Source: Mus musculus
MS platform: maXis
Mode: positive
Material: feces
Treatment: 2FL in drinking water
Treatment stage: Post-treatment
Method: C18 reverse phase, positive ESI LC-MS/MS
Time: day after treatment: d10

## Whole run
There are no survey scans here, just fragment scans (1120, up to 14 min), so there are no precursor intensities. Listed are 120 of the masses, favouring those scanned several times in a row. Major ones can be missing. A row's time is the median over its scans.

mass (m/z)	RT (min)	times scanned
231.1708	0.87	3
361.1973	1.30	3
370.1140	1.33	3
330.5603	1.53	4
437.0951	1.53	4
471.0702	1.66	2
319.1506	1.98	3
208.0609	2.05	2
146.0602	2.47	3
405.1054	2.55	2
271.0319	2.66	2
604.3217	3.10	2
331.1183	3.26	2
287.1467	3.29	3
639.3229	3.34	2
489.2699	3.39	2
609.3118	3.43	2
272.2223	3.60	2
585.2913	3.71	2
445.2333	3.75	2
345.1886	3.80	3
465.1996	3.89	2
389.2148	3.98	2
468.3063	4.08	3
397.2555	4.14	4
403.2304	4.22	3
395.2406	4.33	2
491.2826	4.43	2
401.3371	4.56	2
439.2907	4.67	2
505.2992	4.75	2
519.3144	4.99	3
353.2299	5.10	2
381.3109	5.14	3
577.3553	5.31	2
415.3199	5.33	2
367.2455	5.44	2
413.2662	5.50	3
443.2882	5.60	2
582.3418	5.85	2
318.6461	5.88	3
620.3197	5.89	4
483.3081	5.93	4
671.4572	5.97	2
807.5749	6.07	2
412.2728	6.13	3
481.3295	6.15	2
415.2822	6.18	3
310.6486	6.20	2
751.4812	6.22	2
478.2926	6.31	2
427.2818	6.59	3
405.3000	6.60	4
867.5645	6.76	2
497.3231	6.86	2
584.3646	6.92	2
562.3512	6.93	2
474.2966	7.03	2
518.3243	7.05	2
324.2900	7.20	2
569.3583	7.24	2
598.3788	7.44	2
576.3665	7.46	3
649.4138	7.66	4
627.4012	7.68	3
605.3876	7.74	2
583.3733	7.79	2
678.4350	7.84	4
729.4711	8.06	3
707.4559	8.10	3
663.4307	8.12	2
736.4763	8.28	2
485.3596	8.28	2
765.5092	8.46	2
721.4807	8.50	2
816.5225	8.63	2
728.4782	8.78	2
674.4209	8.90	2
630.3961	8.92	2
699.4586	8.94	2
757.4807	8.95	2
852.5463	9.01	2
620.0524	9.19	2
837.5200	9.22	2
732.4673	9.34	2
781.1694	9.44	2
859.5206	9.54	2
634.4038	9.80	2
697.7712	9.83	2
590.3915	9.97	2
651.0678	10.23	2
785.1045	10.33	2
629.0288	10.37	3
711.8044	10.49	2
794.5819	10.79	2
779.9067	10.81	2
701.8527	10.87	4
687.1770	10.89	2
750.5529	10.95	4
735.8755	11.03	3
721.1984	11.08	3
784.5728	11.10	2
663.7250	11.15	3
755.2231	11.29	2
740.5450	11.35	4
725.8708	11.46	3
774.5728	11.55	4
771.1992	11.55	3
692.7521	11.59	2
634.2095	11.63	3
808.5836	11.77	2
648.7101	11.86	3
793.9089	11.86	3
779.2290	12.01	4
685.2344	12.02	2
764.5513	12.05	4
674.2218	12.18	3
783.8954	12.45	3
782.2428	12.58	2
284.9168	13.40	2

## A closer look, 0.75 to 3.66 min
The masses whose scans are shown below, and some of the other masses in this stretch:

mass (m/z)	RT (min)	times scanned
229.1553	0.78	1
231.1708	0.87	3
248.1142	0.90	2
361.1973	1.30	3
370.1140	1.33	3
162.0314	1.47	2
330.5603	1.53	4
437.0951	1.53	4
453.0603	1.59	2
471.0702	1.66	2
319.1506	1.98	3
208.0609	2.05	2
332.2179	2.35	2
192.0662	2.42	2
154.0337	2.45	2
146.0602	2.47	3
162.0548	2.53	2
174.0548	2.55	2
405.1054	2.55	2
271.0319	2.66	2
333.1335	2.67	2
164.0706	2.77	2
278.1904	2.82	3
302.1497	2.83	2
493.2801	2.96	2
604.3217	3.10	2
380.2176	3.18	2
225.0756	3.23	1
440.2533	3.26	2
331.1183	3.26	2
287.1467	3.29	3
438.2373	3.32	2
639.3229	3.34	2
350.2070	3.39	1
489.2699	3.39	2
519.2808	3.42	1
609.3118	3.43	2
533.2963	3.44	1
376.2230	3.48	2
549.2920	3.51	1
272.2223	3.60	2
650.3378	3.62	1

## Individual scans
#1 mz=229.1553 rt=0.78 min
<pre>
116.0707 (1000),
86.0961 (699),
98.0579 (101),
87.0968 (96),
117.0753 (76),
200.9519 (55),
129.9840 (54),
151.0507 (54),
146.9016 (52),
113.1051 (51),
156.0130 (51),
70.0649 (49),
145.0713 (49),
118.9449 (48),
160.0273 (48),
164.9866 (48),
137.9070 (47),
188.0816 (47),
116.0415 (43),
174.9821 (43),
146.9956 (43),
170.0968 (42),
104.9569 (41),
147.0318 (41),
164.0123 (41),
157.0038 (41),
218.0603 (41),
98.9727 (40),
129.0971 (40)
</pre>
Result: Likely formula C11H20N2O3 ([M+H]+, ion C11H21N2O3+). Estimated probability 0.92. Likely class: Carboxylic acids and derivatives.
Assigned peaks: 70.0649 C4H8N+; 86.0961 C5H12N+; 116.0707 C5H10NO2+

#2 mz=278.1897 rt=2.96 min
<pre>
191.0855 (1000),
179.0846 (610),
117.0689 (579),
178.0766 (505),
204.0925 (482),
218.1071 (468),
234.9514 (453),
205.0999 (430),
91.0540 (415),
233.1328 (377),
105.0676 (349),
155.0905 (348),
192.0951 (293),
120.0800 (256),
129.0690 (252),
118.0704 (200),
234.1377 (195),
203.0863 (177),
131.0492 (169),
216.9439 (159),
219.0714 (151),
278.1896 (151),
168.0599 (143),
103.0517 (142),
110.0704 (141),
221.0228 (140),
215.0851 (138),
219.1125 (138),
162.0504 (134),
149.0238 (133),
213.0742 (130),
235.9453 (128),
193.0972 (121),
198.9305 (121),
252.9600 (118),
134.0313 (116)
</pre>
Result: Composition C20H24N+; not identified further. Estimated probability 1.00. Likely class: Dibenzocycloheptenes.
Assigned peaks: 91.0540 C7H7+; 117.0689 C9H9+; 120.0800 C8H10N+; 129.0690 C10H9+; 179.0846 C14H11+ loss of C6H13N; 191.0855 C15H11+ loss of C5H13N; 205.0999 C16H13+ loss of C4H11N; 233.1328 C18H17+ loss of C2H7N; 278.1896 C20H24N+ precursor

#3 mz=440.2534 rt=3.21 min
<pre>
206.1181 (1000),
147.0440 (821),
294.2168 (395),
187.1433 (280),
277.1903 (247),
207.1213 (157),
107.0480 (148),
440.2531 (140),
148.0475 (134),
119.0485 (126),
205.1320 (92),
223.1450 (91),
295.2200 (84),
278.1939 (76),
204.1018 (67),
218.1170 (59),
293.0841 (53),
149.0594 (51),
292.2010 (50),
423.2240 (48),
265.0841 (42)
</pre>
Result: Likely formula C25H33N3O4 ([M+H]+, ion C25H34N3O4+). Estimated probability 0.96. Likely class: Cinnamic acids and derivatives.
Assigned peaks: 119.0485 C8H7O+; 147.0440 C9H7O2+; 149.0594 C9H9O2+; 187.1433 C9H19N2O2+; 204.1018 C12H14NO2+; 205.1320 C12H17N2O+; 206.1181 C12H16NO2+; 218.1170 C13H16NO2+; 223.1450 C12H19N2O2+; 277.1903 C16H25N2O2+; 292.2010 C16H26N3O2+; 294.2168 C16H28N3O2+; 440.2531 C25H34N3O4+ precursor
Possible structures for C25H33N3O4 [M+H]+ (probability): NCCCCN(CCCNC(=O)CCc1ccc(O)cc1)C(=O)C=Cc1ccc(O)cc1 (in silico), p=0.13; O=C(C=Cc1ccc(O)cc1)NCCCCNCCCNC(=O)CCc1ccc(O)cc1 (in silico), p=0.09; other, p=0.78

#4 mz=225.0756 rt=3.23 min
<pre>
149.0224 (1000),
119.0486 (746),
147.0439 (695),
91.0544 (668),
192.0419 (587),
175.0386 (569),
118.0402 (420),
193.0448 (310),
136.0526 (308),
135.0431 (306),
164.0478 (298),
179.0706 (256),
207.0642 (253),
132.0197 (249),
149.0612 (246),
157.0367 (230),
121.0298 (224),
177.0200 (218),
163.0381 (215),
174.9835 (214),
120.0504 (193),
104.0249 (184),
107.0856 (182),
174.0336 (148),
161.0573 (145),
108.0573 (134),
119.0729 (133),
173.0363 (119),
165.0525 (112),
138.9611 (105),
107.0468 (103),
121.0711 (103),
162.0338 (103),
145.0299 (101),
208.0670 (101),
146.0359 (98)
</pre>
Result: Tentative: Sinapic acid (C11H12O5, [M+H]+), COc1cc(C=CC(=O)O)cc(OC)c1O, or a close isomer. Alternative with the same formula: 6,8-dihydroxy-7-methoxy-3-methyl-3,4-dihydroisochromen-1-one (COc1c(O)cc2c(c1O)C(=O)OC(C)C2). Class: Phenylpropanoids and polyketides / Cinnamic acids and derivatives.
Assigned peaks: 91.0544 C7H7+; 119.0486 C8H7O+; 135.0431 C8H7O2+ loss of C3H6O3; 147.0439 C9H7O2+ loss of C2H6O3; 149.0224 C8H5O3+ loss of C3H8O2; 163.0381 C9H7O3+ loss of C2H6O2; 175.0386 C10H7O3+; 179.0706 C10H11O3+ loss of CH2O2; 207.0642 C11H11O4+ loss of H2O

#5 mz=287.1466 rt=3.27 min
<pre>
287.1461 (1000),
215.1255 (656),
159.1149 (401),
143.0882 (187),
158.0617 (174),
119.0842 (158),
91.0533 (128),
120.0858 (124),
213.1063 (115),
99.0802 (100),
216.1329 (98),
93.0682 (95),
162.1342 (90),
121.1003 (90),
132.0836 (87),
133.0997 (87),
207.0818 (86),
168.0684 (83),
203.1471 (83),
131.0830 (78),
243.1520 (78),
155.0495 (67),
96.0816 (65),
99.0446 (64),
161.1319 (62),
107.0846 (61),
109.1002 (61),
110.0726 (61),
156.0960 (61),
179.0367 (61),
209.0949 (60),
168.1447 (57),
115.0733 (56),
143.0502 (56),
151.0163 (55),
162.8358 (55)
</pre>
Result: Likely formula C12H24O6 ([M+Na]+, ion C12H24NaO6+). Estimated probability 0.91. Likely class: Carboxylic acids and derivatives. A better scan would help confirm this.
Assigned peaks: 91.0533 C7H7+; 99.0446 C5H7O2+; 99.0802 C6H11O+; 107.0846 C8H11+; 109.1002 C8H13+; 121.1003 C9H13+; 215.1255 C9H20NaO4+ loss of C3H4O2; 287.1461 C12H24NaO6+ precursor
Possible structures for C12H24O6 [M+Na]+ (probability): 3-[2-[2-(2-propoxyethoxy)ethoxy]ethoxy]propanoic acid, CCCOCCOCCOCCOCCC(=O)O, p=0.25; CC(O)COC(C)COC(C)COC(C)C(=O)O (in silico), p=0.04; CC(C)OCCOCCOCCOCCC(=O)O, p=0.03; other, p=0.68

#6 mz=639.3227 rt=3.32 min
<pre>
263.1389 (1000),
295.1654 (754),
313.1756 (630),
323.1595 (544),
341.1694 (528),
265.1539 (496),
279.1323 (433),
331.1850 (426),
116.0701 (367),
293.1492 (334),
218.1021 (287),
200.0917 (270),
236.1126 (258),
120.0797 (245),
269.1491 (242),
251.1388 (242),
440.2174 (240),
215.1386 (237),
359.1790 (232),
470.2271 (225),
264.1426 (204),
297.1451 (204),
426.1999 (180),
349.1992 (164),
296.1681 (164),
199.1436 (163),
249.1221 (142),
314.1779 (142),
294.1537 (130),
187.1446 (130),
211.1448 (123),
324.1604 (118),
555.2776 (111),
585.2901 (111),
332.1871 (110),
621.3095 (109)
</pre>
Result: Ion formula probably C30H47N4O11+. Estimated probability 0.64.
Assigned peaks: 116.0701 C5H10NO2+; 120.0797 C8H10N+; 187.1446 C9H19N2O2+; 199.1436 C10H19N2O2+; 200.0917 C9H14NO4+; 211.1448 C11H19N2O2+; 215.1386 C10H19N2O3+; 218.1021 C9H16NO5+; 236.1126 C9H18NO6+; 249.1221 C13H17N2O3+; 251.1388 C13H19N2O3+; 263.1389 C14H19N2O3+; 265.1539 C14H21N2O3+; 269.1491 C13H21N2O4+; 279.1323 C14H19N2O4+; 293.1492 C15H21N2O4+; 295.1654 C15H23N2O4+; 297.1451 C14H21N2O5+; 313.1756 C15H25N2O5+; 323.1595 C16H23N2O5+; 585.2901 C30H41N4O8+ loss of 3 H2O; 621.3095 C30H45N4O10+ loss of H2O
Possible structures for C30H46N4O11 [M+H]+ (probability): CC(C)CC(NC(=O)C(NCC(=O)C(O)C(O)C(O)CO)C(C)O)C(=O)NC(Cc1ccccc1)C(=O)N1CCCC1C(=O)O (in silico), p=0.14; other, p=0.86

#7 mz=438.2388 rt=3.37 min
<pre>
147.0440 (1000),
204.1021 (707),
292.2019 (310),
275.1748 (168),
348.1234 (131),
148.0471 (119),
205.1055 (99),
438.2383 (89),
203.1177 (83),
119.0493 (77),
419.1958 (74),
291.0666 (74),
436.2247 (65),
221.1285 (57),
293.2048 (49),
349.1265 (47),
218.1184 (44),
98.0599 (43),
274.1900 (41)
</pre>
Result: Level 3: C25H31N3O4 | [M+H]+ | Dicoumaroyl Spermidine or isomer | O=C(C=Cc1ccc(O)cc1)NCCCCNCCCNC(=O)C=Cc1ccc(O)cc1. (Benzenoids / Benzene and substituted derivatives).
Assigned peaks: 119.0493 C8H7O+; 147.0440 C9H7O2+; 203.1177 C12H15N2O+; 204.1021 C12H14NO2+; 221.1285 C12H17N2O2+; 274.1900 C16H24N3O+; 275.1748 C16H23N2O2+; 292.2019 C16H26N3O2+; 438.2383 C25H32N3O4+ precursor

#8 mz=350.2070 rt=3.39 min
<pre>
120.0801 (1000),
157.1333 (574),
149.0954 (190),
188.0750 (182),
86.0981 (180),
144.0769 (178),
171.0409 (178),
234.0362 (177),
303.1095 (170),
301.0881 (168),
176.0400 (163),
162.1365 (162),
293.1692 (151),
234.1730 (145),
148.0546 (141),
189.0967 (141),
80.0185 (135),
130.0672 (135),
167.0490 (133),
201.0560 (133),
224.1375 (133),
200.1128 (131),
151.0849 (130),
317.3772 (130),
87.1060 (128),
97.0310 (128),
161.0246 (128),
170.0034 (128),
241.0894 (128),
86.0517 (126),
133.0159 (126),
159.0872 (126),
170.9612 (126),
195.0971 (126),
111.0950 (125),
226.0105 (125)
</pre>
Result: Ion formula probably C18H28N3O4+. Much of the strong signal is not assigned to this ion.

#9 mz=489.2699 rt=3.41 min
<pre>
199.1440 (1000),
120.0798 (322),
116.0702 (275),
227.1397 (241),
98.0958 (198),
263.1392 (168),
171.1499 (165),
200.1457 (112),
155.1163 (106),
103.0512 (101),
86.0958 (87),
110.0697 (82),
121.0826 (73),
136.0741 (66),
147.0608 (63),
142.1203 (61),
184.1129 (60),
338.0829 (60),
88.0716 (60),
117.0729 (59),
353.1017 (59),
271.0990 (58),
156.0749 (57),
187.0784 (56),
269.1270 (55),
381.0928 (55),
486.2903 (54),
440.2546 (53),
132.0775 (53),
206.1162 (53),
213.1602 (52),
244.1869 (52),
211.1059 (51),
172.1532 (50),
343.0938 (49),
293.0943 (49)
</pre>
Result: Likely formula C25H36N4O6 ([M+H]+, ion C25H37N4O6+). Estimated probability 0.92.
Assigned peaks: 86.0958 C5H12N+; 98.0958 C6H12N+; 103.0512 C3H7N2O2+; 116.0702 C5H10NO2+; 120.0798 C8H10N+; 132.0775 C4H10N3O2+; 171.1499 C9H19N2O+; 184.1129 C13H14N+; 199.1440 C10H19N2O2+; 211.1059 C10H15N2O3+; 213.1602 C11H21N2O2+; 227.1397 C11H19N2O3+; 263.1392 C14H19N2O3+; 269.1270 C16H17N2O2+

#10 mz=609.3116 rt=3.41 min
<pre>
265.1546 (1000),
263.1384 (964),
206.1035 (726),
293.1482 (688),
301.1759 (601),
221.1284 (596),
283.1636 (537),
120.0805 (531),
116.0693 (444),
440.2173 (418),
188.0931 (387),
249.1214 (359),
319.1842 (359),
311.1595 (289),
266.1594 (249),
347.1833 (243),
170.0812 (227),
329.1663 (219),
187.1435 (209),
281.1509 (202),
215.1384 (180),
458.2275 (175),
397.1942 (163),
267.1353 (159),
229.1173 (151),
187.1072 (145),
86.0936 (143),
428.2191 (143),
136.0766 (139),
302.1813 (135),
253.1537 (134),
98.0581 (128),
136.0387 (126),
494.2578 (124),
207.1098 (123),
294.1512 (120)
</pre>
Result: Likely formula C29H44N4O10 ([M+H]+, ion C29H45N4O10+). Estimated probability 0.89. Likely class: Carboxylic acids and derivatives.
Assigned peaks: 120.0805 C8H10N+; 136.0387 C7H6NO2+; 136.0766 C8H10NO+; 170.0812 C8H12NO3+; 187.1072 C8H15N2O3+; 187.1435 C9H19N2O2+; 188.0931 C8H14NO4+; 206.1035 C8H16NO5+; 215.1384 C10H19N2O3+; 221.1284 C12H17N2O2+; 229.1173 C10H17N2O4+; 249.1214 C13H17N2O3+; 253.1537 C13H21N2O3+; 263.1384 C14H19N2O3+; 265.1546 C14H21N2O3+; 267.1353 C13H19N2O4+; 281.1509 C14H21N2O4+; 283.1636 C14H23N2O4+; 293.1482 C15H21N2O4+; 301.1759 C14H25N2O5+; 311.1595 C15H23N2O5+; 319.1842 C14H27N2O6+; 458.2275 C24H32N3O6+

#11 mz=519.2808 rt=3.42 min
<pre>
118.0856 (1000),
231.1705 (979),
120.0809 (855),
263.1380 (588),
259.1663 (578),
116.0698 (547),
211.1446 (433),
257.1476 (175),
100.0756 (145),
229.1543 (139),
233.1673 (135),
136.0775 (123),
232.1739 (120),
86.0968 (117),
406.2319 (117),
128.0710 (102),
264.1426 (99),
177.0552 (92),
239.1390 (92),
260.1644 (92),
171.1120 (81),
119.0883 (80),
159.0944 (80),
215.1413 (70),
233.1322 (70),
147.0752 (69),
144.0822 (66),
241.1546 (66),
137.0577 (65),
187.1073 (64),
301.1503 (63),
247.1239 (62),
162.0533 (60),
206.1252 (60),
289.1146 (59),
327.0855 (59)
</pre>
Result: Likely formula C26H38N4O7 ([M+H]+, ion C26H39N4O7+). A better scan would help confirm this. Estimated probability 0.83.
Assigned peaks: 86.0968 C5H12N+; 100.0756 C5H10NO+; 116.0698 C5H10NO2+; 118.0856 C5H12NO2+; 120.0809 C8H10N+; 128.0710 C6H10NO2+; 147.0752 C5H11N2O3+; 171.1120 C8H15N2O2+; 177.0552 C10H9O3+; 187.1073 C8H15N2O3+; 211.1446 C11H19N2O2+; 229.1543 C11H21N2O3+; 231.1705 C11H23N2O3+; 233.1322 C18H17+; 239.1390 C12H19N2O3+; 241.1546 C12H21N2O3+; 247.1239 C17H15N2+; 259.1663 C12H23N2O4+; 260.1644 C16H22NO2+; 263.1380 C14H19N2O3+; 289.1146 C10H17N4O6+; 301.1503 C12H21N4O5+; 406.2319 C21H32N3O5+

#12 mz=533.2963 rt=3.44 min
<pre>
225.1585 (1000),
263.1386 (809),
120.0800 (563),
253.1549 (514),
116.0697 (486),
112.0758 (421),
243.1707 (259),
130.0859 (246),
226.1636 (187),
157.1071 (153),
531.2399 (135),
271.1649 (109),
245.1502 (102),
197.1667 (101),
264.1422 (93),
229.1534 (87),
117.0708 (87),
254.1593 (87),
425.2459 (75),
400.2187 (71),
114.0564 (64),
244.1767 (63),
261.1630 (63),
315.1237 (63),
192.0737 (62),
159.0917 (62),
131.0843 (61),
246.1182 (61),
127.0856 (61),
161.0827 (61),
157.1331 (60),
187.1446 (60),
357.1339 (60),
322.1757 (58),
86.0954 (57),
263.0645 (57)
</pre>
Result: Likely formula C27H40N4O7 ([M+H]+, ion C27H41N4O7+). Estimated probability 0.90.
Assigned peaks: 86.0954 C5H12N+; 112.0758 C6H10NO+; 116.0697 C5H10NO2+; 120.0800 C8H10N+; 127.0856 C6H11N2O+; 130.0859 C6H12NO2+; 131.0843 C10H11+; 157.1071 C6H13N4O+; 157.1331 C8H17N2O+; 159.0917 C10H11N2+; 161.0827 C8H9N4+; 187.1446 C9H19N2O2+; 225.1585 C12H21N2O2+; 229.1534 C11H21N2O3+; 243.1707 C12H23N2O3+; 245.1502 C11H21N2O4+; 253.1549 C13H21N2O3+; 261.1630 C20H21+; 263.0645 C12H11N2O5+; 263.1386 C14H19N2O3+; 271.1649 C13H23N2O4+; 315.1237 C18H19O5+; 322.1757 C16H24N3O4+; 357.1339 C20H21O6+; 425.2459 C25H33N2O4+

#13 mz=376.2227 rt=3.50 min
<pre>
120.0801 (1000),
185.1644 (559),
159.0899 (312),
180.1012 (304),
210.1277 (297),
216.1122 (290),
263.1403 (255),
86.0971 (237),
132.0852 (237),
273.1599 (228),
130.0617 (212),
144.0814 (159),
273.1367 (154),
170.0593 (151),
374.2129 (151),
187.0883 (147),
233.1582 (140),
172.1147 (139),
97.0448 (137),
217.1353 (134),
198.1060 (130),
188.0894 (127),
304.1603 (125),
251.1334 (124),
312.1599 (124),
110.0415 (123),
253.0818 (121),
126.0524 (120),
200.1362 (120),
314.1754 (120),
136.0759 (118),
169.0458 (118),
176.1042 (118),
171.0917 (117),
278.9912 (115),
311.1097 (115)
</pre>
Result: Ion formula probably C20H30N3O4+. Estimated probability 0.54.
Assigned peaks: 86.0971 C5H12N+; 120.0801 C8H10N+; 130.0617 C4H8N3O2+; 136.0759 C8H10NO+; 144.0814 C10H10N+; 170.0593 C11H8NO+; 171.0917 C11H11N2+; 180.1012 C10H14NO2+; 185.1644 C10H21N2O+; 210.1277 C15H16N+; 216.1122 C12H14N3O+; 217.1353 C13H17N2O+; 263.1403 C14H19N2O3+; 273.1367 C19H17N2+; 273.1599 C16H21N2O2+; 312.1599 C19H22NO3+; 314.1754 C19H24NO3+ loss of CH6N2O

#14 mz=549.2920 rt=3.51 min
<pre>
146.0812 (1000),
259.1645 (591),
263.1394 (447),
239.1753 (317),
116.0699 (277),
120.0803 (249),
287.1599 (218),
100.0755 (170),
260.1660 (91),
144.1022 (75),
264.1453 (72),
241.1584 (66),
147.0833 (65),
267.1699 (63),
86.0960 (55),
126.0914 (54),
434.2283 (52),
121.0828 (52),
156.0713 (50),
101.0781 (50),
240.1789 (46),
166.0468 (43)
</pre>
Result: Ion formula probably C27H41N4O8+. Estimated probability 0.63.
Assigned peaks: 86.0960 C5H12N+; 100.0755 C5H10NO+; 116.0699 C5H10NO2+; 120.0803 C8H10N+; 126.0914 C7H12NO+; 144.1022 C7H14NO2+; 146.0812 C6H12NO3+; 239.1753 C13H23N2O2+; 241.1584 C17H21O+; 259.1645 C12H23N2O4+; 263.1394 C14H19N2O3+; 267.1699 C14H23N2O3+; 287.1599 C13H23N2O5+; 434.2283 C22H32N3O6+

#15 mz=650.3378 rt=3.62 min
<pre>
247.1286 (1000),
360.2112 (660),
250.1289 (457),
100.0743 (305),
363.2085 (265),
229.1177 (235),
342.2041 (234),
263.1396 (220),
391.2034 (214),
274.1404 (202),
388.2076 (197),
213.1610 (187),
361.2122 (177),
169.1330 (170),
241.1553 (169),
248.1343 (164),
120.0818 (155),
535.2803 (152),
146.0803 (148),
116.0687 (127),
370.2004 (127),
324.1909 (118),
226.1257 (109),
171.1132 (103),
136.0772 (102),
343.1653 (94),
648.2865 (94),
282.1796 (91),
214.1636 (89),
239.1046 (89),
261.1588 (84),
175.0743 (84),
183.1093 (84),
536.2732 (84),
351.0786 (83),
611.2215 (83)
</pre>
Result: Likely formula C31H47N5O10 ([M+H]+, ion C31H48N5O10+). Estimated probability 0.77. Likely class: Carboxylic acids and derivatives.
Assigned peaks: 120.0818 C8H10N+; 146.0803 C6H12NO3+; 169.1330 C9H17N2O+; 171.1132 C8H15N2O2+; 175.0743 C11H11O2+; 183.1093 C4H15N4O4+; 213.1610 C11H21N2O2+; 229.1177 C10H17N2O4+; 241.1553 C12H21N2O3+; 247.1286 C10H19N2O5+; 261.1588 C15H21N2O2+; 263.1396 C14H19N2O3+; 274.1404 C11H20N3O5+; 282.1796 C14H24N3O3+; 324.1909 C16H26N3O4+; 343.1653 C19H23N2O4+; 370.2004 C22H28NO4+; 388.2076 C17H30N3O7+; 391.2034 C12H31N4O10+

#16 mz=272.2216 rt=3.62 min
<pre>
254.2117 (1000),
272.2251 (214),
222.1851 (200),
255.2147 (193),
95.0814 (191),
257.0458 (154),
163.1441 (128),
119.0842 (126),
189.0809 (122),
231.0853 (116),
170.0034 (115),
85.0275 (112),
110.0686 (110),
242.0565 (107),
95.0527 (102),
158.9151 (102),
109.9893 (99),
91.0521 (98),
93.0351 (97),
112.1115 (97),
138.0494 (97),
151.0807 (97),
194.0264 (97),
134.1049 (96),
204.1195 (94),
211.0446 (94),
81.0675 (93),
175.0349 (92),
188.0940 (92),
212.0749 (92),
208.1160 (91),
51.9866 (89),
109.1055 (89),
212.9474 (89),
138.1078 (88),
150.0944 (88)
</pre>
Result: Likely formula C15H29NO3 ([M+H]+, ion C15H30NO3+).

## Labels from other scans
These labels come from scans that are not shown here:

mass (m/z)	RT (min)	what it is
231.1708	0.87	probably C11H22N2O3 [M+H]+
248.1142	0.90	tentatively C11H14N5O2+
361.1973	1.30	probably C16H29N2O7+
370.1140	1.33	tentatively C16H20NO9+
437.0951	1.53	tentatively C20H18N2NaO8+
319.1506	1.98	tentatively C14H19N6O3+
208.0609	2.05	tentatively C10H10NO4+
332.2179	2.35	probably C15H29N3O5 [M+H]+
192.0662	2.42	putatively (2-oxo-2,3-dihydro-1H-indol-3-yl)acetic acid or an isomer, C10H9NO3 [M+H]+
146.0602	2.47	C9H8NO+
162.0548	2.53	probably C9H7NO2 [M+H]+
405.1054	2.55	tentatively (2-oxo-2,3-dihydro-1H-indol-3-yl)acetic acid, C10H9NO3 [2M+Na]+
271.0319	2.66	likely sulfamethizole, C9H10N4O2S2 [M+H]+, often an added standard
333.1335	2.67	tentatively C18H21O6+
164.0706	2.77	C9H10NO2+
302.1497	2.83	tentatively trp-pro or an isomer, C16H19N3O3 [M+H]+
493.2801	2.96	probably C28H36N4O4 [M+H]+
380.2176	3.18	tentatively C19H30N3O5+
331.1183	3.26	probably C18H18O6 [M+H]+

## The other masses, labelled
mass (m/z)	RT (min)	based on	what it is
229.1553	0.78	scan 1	probably C11H20N2O3 [M+H]+
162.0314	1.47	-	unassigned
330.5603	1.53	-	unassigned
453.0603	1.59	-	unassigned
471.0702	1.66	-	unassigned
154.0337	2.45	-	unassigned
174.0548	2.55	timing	probably [M+H-H2O]+ of the molecule that gives 405.1054 (tentatively (2-oxo-2,3-dihydro-1H-indol-3-yl)acetic acid)
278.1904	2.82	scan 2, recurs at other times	C20H24N+ (perhaps background, or a peak's tail)
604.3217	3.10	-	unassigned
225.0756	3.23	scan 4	tentatively Sinapic acid or an isomer, C11H12O5 [M+H]+
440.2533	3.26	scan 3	probably C25H33N3O4 [M+H]+
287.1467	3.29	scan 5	probably C12H24O6 [M+Na]+
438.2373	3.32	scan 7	tentatively Dicoumaroyl Spermidine or an isomer, C25H31N3O4 [M+H]+
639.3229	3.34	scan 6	tentatively C30H47N4O11+
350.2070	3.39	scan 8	tentatively C18H28N3O4+ (the spectrum may be mixed)
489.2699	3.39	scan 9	probably C25H36N4O6 [M+H]+
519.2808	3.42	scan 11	probably C26H38N4O7 [M+H]+
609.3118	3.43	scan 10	probably C29H44N4O10 [M+H]+
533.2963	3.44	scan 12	probably C27H40N4O7 [M+H]+
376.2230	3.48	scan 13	tentatively C20H30N3O4+
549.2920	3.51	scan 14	tentatively C27H41N4O8+
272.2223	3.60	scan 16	probably C15H29NO3 [M+H]+
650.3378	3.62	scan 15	probably C31H47N5O10 [M+H]+

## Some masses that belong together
- At 2.55 min, 2 masses probably come from one molecule, tentatively (2-oxo-2,3-dihydro-1H-indol-3-yl)acetic acid (C10H9NO3): 405.1054 [2M+Na]+ and 174.0548 [M+H-H2O]+.